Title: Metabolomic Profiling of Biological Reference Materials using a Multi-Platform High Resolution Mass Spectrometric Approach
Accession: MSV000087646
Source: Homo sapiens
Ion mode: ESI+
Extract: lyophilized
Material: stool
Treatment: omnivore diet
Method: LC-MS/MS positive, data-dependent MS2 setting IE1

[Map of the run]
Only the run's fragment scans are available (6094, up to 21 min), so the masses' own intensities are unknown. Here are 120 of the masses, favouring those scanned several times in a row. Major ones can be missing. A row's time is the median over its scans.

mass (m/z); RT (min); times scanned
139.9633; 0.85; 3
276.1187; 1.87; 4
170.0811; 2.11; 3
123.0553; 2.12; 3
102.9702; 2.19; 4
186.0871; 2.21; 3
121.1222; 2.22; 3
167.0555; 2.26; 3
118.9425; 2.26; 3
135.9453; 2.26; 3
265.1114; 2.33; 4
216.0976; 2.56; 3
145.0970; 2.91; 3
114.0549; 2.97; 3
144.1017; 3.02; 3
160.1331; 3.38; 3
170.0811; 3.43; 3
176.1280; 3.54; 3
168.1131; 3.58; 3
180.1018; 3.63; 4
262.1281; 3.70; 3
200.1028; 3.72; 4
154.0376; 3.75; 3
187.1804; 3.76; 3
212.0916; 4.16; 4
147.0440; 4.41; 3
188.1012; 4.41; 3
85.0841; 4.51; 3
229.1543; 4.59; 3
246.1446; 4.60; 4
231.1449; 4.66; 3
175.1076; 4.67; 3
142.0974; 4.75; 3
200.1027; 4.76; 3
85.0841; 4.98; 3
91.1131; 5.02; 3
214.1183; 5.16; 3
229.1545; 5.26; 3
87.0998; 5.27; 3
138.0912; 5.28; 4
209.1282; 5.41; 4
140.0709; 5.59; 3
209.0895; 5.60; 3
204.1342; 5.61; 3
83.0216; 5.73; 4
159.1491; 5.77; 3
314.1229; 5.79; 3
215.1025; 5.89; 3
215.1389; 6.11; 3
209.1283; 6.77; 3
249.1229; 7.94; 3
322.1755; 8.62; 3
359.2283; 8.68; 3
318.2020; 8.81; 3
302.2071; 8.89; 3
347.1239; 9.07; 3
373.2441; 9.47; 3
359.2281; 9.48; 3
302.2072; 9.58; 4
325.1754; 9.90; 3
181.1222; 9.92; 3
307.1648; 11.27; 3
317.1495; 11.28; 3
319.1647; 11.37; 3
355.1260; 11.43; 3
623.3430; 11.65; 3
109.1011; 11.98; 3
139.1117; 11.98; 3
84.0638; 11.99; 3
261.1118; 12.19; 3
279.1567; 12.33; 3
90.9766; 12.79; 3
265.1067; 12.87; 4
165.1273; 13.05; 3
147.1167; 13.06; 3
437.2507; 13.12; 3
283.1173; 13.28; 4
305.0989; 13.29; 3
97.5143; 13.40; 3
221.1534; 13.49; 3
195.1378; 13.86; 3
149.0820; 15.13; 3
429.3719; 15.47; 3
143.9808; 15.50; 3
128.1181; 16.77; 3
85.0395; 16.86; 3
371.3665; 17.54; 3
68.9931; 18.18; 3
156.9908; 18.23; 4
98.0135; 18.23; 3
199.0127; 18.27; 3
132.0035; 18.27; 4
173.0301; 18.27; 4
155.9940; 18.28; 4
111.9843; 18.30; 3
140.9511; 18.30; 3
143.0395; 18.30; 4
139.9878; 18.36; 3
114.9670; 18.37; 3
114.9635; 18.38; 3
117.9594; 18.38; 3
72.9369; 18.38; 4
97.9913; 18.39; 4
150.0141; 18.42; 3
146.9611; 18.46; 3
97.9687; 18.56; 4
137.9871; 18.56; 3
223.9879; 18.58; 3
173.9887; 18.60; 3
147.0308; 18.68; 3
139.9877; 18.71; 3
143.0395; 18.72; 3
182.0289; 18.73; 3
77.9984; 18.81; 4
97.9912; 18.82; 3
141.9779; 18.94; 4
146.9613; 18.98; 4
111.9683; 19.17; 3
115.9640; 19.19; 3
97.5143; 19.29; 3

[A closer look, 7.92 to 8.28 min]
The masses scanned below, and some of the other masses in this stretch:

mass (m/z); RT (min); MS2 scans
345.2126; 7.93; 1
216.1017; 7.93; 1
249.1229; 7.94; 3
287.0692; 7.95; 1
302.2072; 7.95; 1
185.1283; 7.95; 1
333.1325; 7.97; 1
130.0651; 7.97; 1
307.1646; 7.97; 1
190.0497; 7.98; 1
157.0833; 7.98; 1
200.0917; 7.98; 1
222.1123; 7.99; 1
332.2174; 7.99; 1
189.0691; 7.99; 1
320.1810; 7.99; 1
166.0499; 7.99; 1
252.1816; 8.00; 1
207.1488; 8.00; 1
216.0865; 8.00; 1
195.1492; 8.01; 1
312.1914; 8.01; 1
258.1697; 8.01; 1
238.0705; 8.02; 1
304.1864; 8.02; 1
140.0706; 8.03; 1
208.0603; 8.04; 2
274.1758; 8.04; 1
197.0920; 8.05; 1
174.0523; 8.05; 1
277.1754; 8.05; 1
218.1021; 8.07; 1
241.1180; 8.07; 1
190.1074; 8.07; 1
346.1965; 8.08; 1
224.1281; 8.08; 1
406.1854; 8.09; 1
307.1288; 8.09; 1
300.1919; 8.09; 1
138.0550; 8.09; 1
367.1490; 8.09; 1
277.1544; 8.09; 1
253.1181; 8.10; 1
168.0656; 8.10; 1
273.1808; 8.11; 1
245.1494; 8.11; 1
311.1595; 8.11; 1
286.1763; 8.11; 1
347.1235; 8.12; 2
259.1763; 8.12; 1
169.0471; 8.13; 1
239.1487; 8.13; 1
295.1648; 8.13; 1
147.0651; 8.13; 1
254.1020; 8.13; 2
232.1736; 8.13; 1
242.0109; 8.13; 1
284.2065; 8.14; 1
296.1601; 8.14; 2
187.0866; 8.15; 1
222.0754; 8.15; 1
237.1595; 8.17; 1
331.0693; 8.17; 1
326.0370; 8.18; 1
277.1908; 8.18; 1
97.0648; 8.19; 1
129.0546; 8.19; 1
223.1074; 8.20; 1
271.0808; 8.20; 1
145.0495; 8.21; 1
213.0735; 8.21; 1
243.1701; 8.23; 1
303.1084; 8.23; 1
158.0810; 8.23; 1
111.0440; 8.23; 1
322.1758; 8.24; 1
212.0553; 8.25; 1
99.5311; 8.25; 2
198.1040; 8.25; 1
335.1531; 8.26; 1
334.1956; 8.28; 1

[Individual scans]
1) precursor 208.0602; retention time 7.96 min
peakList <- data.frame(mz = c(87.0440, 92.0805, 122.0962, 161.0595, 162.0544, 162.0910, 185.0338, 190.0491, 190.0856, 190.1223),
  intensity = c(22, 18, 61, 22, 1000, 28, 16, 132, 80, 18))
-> Ion C10H10NO4+, likely [M+H]+ of C10H9NO4; structure open. This scan alone may not settle the call. Confidence 0.92.

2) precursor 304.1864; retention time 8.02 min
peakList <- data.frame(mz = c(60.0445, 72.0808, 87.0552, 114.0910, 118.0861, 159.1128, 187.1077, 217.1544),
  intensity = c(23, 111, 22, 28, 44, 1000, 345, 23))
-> Assigned ions: 187.1077 C8H15N2O3+, 159.1128 C7H15N2O2+, 118.0861 C5H12NO2+, 72.0808 C4H10N+. [M+H]+ of C13H25N3O5; a weak lead is Ser-Val-Val, CC(C)C(NC(=O)C(NC(=O)C(N)CO)C(C)C)C(=O)O or something close to it. Confidence 0.66. Class: Polypeptides.

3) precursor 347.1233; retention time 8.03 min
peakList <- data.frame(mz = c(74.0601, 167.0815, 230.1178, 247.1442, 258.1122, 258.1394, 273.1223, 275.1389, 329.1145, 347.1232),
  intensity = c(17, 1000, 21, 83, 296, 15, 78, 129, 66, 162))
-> Ion C17H19N2O6+, likely [M+H]+ of C17H18N2O6; structure open. Confidence 0.86.

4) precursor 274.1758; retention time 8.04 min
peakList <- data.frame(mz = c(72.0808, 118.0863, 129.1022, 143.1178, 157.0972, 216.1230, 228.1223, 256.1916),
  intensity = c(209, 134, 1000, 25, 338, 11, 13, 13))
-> Assigned product ions: 157.0972 C7H13N2O2+, 129.1022 C6H13N2O+, 118.0863 C5H12NO2+, 72.0808 C4H10N+. Ion C12H24N3O4+, likely [M+H]+ of C12H23N3O4; structure open. Confidence 0.99.
Candidates for C12H23N3O4 [M+H]+, with the chance of each: Gly-Val-Val, CC(C)C(NC(=O)C(NC(=O)CN)C(C)C)C(=O)O (0.45) | Val-Gly-Val, CC(C)C(N)C(=O)NCC(=O)NC(C(=O)O)C(C)C (0.05) | not listed (0.50)

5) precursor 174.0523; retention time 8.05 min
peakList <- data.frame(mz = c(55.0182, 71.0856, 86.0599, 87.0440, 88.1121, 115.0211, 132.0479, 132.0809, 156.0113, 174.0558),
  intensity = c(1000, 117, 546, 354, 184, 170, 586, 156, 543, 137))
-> Ion formula probably C10H8NO2+.

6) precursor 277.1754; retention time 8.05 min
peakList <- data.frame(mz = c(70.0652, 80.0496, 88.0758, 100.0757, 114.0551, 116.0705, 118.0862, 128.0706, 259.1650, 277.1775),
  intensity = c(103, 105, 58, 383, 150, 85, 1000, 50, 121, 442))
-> Ion C12H25N2O5+, likely [M+H]+ of C12H24N2O5; structure open. Confidence 0.96.

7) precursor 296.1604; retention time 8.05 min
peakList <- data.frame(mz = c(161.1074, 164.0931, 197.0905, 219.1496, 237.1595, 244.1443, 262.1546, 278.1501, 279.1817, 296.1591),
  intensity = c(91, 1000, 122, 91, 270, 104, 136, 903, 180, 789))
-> Ion formula probably C14H22N3O4+. This scan alone may not settle the call.

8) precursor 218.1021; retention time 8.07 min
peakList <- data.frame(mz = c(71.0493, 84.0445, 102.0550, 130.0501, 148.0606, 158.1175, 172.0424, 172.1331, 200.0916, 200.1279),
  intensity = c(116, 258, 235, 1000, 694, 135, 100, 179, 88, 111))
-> Fragments: 148.0606 C5H10NO4+, 130.0501 C5H8NO3+. Ion C9H16NO5+, likely [M+H]+ of C9H15NO5; structure open. Confidence 0.99.
Candidates for C9H15NO5 [M+H]+, with the chance of each: 2-(butanoylamino)pentanedioic acid, CCCC(=O)NC(CCC(=O)O)C(=O)O (0.19) | not listed (0.81)

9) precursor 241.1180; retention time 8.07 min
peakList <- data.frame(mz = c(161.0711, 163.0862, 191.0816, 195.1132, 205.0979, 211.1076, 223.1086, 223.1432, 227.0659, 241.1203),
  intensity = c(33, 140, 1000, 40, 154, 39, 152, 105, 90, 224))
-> Fragment formulas: 223.1086 C11H15N2O3+, 205.0979 C11H13N2O2+, 191.0816 C10H11N2O2+, 163.0862 C9H11N2O+. Ion C11H17N2O4+, likely [M+H]+ of C11H16N2O4; structure open. Confidence 0.86.

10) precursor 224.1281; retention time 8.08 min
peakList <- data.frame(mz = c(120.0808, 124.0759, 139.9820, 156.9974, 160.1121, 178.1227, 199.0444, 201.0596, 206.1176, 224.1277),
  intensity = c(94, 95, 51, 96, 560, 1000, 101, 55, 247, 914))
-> C12H17NO3, [M+H]+: CC(O)CNC(Cc1ccccc1)C(=O)O or an isomer (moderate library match).

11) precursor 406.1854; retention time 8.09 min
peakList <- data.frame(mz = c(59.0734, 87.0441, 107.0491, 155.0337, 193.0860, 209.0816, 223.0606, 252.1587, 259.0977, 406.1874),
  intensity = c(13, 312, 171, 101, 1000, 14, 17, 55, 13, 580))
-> Fragment formulas: 252.1587 C14H22NO3+, 193.0860 C11H13O3+, 155.0337 C7H7O4+, 107.0491 C7H7O+, 87.0441 C4H7O2+. Ion formula probably C21H28NO7+. Confidence 0.66.

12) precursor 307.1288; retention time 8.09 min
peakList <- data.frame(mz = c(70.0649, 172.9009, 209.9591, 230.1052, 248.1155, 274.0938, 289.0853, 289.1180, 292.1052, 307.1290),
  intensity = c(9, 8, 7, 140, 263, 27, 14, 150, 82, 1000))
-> Ion formula probably C15H19N2O5+. Confidence 0.82.

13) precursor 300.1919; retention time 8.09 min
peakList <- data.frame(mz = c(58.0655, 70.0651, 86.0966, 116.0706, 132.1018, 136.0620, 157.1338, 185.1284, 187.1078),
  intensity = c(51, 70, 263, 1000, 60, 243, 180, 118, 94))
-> Peaks explained: 157.1338 C8H17N2O+, 116.0706 C5H10NO2+, 86.0966 C5H12N+. Ion C14H26N3O4+, likely [M+H]+ of C14H25N3O4; structure open. Confidence 0.98.
Candidates for C14H25N3O4 [M+H]+, with the chance of each: Ala-Ile-Pro, CCC(C)C(NC(=O)C(C)N)C(=O)N1CCCC1C(=O)O (0.11) | Ala-Leu-Pro, CC(C)CC(NC(=O)C(C)N)C(=O)N1CCCC1C(=O)O (0.09) | not listed (0.80)

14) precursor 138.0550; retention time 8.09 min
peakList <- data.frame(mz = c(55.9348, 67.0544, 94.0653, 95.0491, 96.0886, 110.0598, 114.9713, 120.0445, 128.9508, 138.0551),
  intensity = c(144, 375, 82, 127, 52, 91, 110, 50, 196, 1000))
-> Ion formula C7H8NO2+; adduct and structure open. Confidence 1.00.

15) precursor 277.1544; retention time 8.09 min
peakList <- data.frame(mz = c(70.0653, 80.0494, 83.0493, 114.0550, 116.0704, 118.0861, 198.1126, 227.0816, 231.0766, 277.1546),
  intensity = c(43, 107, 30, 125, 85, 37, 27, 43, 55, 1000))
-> Peaks explained: 114.0550 C5H8NO2+, 80.0494 C5H6N+. Ion C15H21N2O3+, likely [M+H]+ of C15H20N2O3; structure open. Confidence 0.76.

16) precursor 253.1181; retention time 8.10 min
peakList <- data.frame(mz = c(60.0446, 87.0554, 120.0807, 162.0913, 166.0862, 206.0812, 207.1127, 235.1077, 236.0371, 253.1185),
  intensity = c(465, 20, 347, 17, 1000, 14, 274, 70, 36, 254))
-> Peaks explained: 166.0862 C9H12NO2+, 120.0807 C8H10N+, 60.0446 C2H6NO+. C12H16N2O4, [M+H]+: Ser-phe or an isomer (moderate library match). NC(CO)C(=O)NC(Cc1ccccc1)C(=O)O

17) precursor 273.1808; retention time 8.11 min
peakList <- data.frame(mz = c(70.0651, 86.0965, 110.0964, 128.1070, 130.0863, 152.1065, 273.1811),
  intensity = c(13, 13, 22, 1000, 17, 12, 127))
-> Ion C13H25N2O4+, likely [M+H]+ of C13H24N2O4; structure open. Confidence 0.97.
Candidates for C13H24N2O4 [M+H]+, with the chance of each: CC1CN(CC(=O)NC(C(=O)O)C(C)C)CC(C)O1 (0.15) | not listed (0.85)

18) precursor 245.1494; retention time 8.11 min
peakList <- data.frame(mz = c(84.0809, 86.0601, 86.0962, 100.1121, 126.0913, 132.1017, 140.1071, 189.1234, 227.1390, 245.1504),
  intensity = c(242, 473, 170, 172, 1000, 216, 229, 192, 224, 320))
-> Fragments: 227.1390 C11H19N2O3+, 140.1071 C8H14NO+, 132.1017 C6H14NO2+, 126.0913 C7H12NO+, 86.0601 C4H8NO+, 84.0809 C5H10N+. Ion C11H21N2O4+, likely [M+H]+ of C11H20N2O4; structure open. Confidence 0.96.
Candidates for C11H20N2O4 [M+H]+, with the chance of each: Hydroxyprolyl-Isoleucine, CCC(C)C(NC(=O)C1CC(O)CN1)C(=O)O (0.08) | hydroxyprolyl-l-leucine, CC(C)CC(NC(=O)C1CC(O)CN1)C(=O)O (0.07) | not listed (0.85)

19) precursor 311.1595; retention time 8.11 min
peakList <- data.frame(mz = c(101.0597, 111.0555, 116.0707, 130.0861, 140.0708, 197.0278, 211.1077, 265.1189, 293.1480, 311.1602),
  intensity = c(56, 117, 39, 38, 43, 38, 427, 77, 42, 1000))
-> Fragment formulas: 265.1189 C13H17N2O4+, 211.1077 C10H15N2O3+, 111.0555 C5H7N2O+, 101.0597 C5H9O2+. Ion formula probably C15H23N2O5+. Confidence 0.61.

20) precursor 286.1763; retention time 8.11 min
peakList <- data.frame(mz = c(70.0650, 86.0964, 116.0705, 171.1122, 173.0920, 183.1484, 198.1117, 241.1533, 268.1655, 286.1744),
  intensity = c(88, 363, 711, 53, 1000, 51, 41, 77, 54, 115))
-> Assigned product ions: 173.0920 C7H13N2O3+, 116.0705 C5H10NO2+, 86.0964 C5H12N+, 70.0650 C4H8N+. Ion C13H24N3O4+, likely [M+H]+ of C13H23N3O4; structure open. Confidence 0.94. Class: Carboxylic acids and derivatives.

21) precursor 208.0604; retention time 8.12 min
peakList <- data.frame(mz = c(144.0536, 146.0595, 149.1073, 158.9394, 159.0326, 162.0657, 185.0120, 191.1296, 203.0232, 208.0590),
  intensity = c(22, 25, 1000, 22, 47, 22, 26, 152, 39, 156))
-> Ion formula C10H10NO4+; adduct and structure open. This scan alone may not settle the call.

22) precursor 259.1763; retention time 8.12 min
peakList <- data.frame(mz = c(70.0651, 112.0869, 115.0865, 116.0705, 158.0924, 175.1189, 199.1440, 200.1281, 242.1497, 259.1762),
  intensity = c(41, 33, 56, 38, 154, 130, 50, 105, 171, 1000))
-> Assigned product ions: 242.1497 C11H20N3O3+, 175.1189 C6H15N4O2+, 158.0924 C6H12N3O2+. Neutral formula C11H22N4O3 ([M+H]+); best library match Arg-C5:0, SMILES CCCCC(=O)NC(CCCNC(=N)N)C(=O)O.

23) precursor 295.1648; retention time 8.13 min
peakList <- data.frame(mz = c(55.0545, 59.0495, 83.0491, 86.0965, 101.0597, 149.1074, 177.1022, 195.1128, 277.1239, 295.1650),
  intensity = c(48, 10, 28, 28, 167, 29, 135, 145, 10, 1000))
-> Peaks explained: 195.1128 C10H15N2O2+, 177.1022 C10H13N2O+, 101.0597 C5H9O2+. Ion formula C15H23N2O4+; adduct and structure open. Confidence 0.95.

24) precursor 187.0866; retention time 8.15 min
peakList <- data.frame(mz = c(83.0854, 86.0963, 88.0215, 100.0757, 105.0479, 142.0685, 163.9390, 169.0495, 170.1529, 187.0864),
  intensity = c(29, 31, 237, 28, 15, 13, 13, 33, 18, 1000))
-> Ion formula probably C11H11N2O+. Another ion of the same compound would help confirm this.

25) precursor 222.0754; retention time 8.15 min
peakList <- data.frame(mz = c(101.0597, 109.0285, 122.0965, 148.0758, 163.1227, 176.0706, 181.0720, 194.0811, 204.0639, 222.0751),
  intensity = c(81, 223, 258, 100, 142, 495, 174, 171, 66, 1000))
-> Assigned product ions: 194.0811 C10H12NO3+, 176.0706 C10H10NO2+, 148.0758 C9H10NO+, 122.0965 C8H12N+, 109.0285 C6H5O2+, 101.0597 C5H9O2+. Ion formula probably C11H12NO4+. Confidence 0.70.

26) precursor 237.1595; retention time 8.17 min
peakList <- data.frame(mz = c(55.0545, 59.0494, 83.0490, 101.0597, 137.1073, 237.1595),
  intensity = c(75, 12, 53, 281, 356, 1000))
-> Peaks explained: 137.1073 C8H13N2+, 101.0597 C5H9O2+, 55.0545 C4H7+. Ion formula C13H21N2O2+; adduct and structure open. Confidence 0.98.

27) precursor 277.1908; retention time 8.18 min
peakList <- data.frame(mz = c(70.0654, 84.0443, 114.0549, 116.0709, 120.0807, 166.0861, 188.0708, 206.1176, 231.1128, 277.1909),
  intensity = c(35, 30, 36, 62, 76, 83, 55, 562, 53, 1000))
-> Assigned product ions: 206.1176 C12H16NO2+, 166.0861 C9H12NO2+. Ion C16H25N2O2+, likely [M+H]+ of C16H24N2O2; structure open. Confidence 0.87.
Candidates for C16H24N2O2 [M+H]+, with the chance of each: O=C(CCc1ccc(O)cc1)NCCCN1CCCC1 (in silico) (0.18) | not listed (0.82)

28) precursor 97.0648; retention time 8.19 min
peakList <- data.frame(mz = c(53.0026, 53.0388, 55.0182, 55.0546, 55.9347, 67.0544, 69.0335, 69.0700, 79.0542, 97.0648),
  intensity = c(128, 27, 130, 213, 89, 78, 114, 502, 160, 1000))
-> Fragment formulas: 79.0542 C6H7+, 69.0700 C5H9+, 55.0546 C4H7+, 55.0182 C3H3O+. Ion formula C6H9O+; adduct and structure open. Confidence 1.00.

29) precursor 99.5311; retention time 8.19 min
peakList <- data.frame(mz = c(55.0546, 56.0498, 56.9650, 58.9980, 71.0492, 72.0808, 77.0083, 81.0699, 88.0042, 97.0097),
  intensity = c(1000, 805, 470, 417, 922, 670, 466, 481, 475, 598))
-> Not annotated.

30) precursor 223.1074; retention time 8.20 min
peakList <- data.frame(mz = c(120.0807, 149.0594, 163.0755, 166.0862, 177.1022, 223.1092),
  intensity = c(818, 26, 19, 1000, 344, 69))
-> Peaks explained: 177.1022 C10H13N2O+, 166.0862 C9H12NO2+, 120.0807 C8H10N+. Glycyl-phenylalanine, NCC(=O)NC(Cc1ccccc1)C(=O)O or a close isomer (C11H14N2O3, [M+H]+). Confidence 0.93.

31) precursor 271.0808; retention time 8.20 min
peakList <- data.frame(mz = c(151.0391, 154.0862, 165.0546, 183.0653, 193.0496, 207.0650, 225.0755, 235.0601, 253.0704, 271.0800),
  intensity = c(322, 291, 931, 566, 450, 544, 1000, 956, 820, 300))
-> Peaks explained: 235.0601 C12H11O5+, 225.0755 C11H13O5+. Ion C12H15O7+, likely [M+H]+ of C12H14O7; structure open. Confidence 0.87.

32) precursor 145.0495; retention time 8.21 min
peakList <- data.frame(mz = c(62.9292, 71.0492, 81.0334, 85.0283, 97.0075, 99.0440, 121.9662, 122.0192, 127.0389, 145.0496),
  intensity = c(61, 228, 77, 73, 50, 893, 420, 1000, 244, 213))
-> Ion formula C6H9O4+; adduct and structure open. This scan alone may not settle the call.

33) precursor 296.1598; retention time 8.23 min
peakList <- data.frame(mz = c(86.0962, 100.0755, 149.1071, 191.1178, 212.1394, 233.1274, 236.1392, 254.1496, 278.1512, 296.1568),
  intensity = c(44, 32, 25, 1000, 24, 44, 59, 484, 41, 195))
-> Peaks explained: 254.1496 C12H20N3O3+, 191.1178 C11H15N2O+. Ion formula probably C14H22N3O4+. Confidence 0.80.

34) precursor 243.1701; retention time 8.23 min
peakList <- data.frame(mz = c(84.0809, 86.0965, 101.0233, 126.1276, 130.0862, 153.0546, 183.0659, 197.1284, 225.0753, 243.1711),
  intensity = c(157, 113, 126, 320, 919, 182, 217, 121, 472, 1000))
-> Fragment formulas: 130.0862 C6H12NO2+, 126.1276 C8H16N+, 101.0233 C4H5O3+, 84.0809 C5H10N+. Ion C12H23N2O3+, likely [M+H]+ of C12H22N2O3; structure open. Confidence 0.89.

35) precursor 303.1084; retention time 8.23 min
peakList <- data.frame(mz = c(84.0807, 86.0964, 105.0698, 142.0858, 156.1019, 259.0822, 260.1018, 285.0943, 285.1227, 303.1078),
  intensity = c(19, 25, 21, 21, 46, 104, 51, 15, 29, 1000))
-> Fragments: 259.0822 C12H11N4O3+, 105.0698 C8H9+, 84.0807 C5H10N+. Ion C14H15N4O4+, likely [M+H]+ of C14H14N4O4; structure open.

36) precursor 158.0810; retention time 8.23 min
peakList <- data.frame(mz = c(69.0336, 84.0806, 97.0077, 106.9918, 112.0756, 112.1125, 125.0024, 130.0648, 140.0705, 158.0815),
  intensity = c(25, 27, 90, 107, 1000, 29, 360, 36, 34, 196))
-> Ion formula C7H12NO3+; adduct and structure open. This scan alone may not settle the call. Confidence 0.98.
Candidates, with the chance of each: 2-aminoheptanedioic acid, NC(CCCCC(=O)O)C(=O)O as [M+H-H2O]+ (0.17) | 5-methyl-6-oxopiperidine-2-carboxylic acid, CC1CCC(C(=O)O)NC1=O as [M+H]+ (0.04) | not listed (0.79)

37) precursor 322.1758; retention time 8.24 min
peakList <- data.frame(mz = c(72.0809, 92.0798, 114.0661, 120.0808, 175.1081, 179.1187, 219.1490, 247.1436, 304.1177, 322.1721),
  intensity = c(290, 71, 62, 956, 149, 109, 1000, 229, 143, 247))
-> Fragment formulas: 247.1436 C14H19N2O2+, 219.1490 C13H19N2O+, 120.0808 C8H10N+, 72.0809 C4H10N+. [M+H]+ of C16H23N3O4; a weak lead is Phe-Val-Gly, CC(C)C(NC(=O)C(N)Cc1ccccc1)C(=O)NCC(=O)O or something close to it. Confidence 0.70.

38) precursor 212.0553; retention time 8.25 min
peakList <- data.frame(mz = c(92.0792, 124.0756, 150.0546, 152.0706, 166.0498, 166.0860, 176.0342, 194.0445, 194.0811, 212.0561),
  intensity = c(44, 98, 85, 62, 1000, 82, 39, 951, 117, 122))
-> Fragments: 194.0445 C9H8NO4+, 166.0498 C8H8NO3+, 124.0756 C7H10NO+. Ion C9H10NO5+, likely [M+H]+ of C9H9NO5; structure open. Confidence 0.98.
Candidates for C9H9NO5 [M+H]+, with the chance of each: DIMBOA, COc1ccc2c(c1)OC(O)C(=O)N2O (0.22) | Betalamic acid, O=CC=C1C=C(C(=O)O)NC(C(=O)O)C1 (0.03) | not listed (0.75)

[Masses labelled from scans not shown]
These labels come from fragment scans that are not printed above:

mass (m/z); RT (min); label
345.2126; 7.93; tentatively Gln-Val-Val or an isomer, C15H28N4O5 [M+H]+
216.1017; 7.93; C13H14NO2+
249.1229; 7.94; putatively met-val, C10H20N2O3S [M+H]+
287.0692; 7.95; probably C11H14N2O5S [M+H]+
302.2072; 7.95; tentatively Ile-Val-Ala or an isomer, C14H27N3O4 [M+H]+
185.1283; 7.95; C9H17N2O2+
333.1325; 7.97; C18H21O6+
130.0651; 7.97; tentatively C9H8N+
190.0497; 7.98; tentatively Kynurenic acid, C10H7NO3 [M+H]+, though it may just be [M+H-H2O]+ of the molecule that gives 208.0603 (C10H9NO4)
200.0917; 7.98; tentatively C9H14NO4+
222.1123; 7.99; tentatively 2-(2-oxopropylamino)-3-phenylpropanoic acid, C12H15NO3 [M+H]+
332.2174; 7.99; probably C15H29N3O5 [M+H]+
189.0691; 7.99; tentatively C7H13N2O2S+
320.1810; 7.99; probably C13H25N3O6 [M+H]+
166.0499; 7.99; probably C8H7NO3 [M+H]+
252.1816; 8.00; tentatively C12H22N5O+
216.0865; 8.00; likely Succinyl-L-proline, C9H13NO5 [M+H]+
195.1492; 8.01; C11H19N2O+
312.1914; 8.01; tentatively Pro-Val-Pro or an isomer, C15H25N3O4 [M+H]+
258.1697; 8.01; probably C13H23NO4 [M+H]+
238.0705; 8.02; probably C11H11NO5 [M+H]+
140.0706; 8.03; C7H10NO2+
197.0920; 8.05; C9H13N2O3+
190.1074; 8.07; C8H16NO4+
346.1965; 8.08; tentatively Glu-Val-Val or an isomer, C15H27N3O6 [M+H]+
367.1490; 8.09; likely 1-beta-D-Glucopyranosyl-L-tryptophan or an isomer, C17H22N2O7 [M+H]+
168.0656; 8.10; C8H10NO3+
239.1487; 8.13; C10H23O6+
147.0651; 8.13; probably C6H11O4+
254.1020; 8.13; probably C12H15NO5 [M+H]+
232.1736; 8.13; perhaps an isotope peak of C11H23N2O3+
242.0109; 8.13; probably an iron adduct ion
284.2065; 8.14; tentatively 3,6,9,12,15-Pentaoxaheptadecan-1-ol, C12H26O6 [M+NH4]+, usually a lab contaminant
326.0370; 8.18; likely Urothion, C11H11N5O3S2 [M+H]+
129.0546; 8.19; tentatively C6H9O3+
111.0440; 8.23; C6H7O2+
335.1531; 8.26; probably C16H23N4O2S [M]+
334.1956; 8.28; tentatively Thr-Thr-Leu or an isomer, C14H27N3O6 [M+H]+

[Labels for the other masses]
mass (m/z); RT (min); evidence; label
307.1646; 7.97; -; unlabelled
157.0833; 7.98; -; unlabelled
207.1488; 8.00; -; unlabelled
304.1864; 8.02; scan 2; tentatively Ser-Val-Val or an isomer, C13H25N3O5 [M+H]+
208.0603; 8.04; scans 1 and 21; probably C10H9NO4 [M+H]+
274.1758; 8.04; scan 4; probably C12H23N3O4 [M+H]+
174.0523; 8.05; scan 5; tentatively C10H8NO2+
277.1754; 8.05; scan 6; probably C12H24N2O5 [M+H]+
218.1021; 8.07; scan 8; probably C9H15NO5 [M+H]+
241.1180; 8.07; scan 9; probably C11H16N2O4 [M+H]+
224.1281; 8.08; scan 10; tentatively CC(O)CNC(Cc1ccccc1)C(=O)O or an isomer, C12H17NO3 [M+H]+
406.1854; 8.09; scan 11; tentatively C21H28NO7+
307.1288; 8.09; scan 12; tentatively C15H19N2O5+
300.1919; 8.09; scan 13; probably C14H25N3O4 [M+H]+
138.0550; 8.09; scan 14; C7H8NO2+
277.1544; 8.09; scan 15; probably C15H20N2O3 [M+H]+
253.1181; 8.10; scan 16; tentatively Ser-phe or an isomer, C12H16N2O4 [M+H]+
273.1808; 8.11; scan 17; probably C13H24N2O4 [M+H]+
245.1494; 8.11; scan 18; probably C11H20N2O4 [M+H]+
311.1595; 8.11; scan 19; tentatively C15H23N2O5+
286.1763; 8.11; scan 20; probably C13H23N3O4 [M+H]+
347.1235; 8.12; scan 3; probably C17H18N2O6 [M+H]+
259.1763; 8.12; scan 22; putatively Arg-C5:0, C11H22N4O3 [M+H]+
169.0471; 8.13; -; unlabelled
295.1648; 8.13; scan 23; C15H23N2O4+
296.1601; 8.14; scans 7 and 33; tentatively C14H22N3O4+
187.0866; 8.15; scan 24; tentatively C11H11N2O+
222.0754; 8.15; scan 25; tentatively C11H12NO4+
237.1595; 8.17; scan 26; C13H21N2O2+
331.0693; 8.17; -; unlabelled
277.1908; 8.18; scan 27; probably C16H24N2O2 [M+H]+
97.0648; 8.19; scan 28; C6H9O+
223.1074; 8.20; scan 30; Glycyl-phenylalanine or an isomer, C11H14N2O3 [M+H]+
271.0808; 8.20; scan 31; probably C12H14O7 [M+H]+
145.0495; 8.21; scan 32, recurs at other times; probably C6H9O4+ (perhaps background, or a peak's tail)
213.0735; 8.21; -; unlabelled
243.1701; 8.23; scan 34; probably C12H22N2O3 [M+H]+
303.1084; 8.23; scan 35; probably C14H14N4O4 [M+H]+
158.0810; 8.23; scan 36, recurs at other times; probably C7H12NO3+ (perhaps background, or a peak's tail)
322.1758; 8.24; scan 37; tentatively Phe-Val-Gly or an isomer, C16H23N3O4 [M+H]+
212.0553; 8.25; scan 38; probably C9H9NO5 [M+H]+
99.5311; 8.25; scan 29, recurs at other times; unlabelled (perhaps background, or a peak's tail)
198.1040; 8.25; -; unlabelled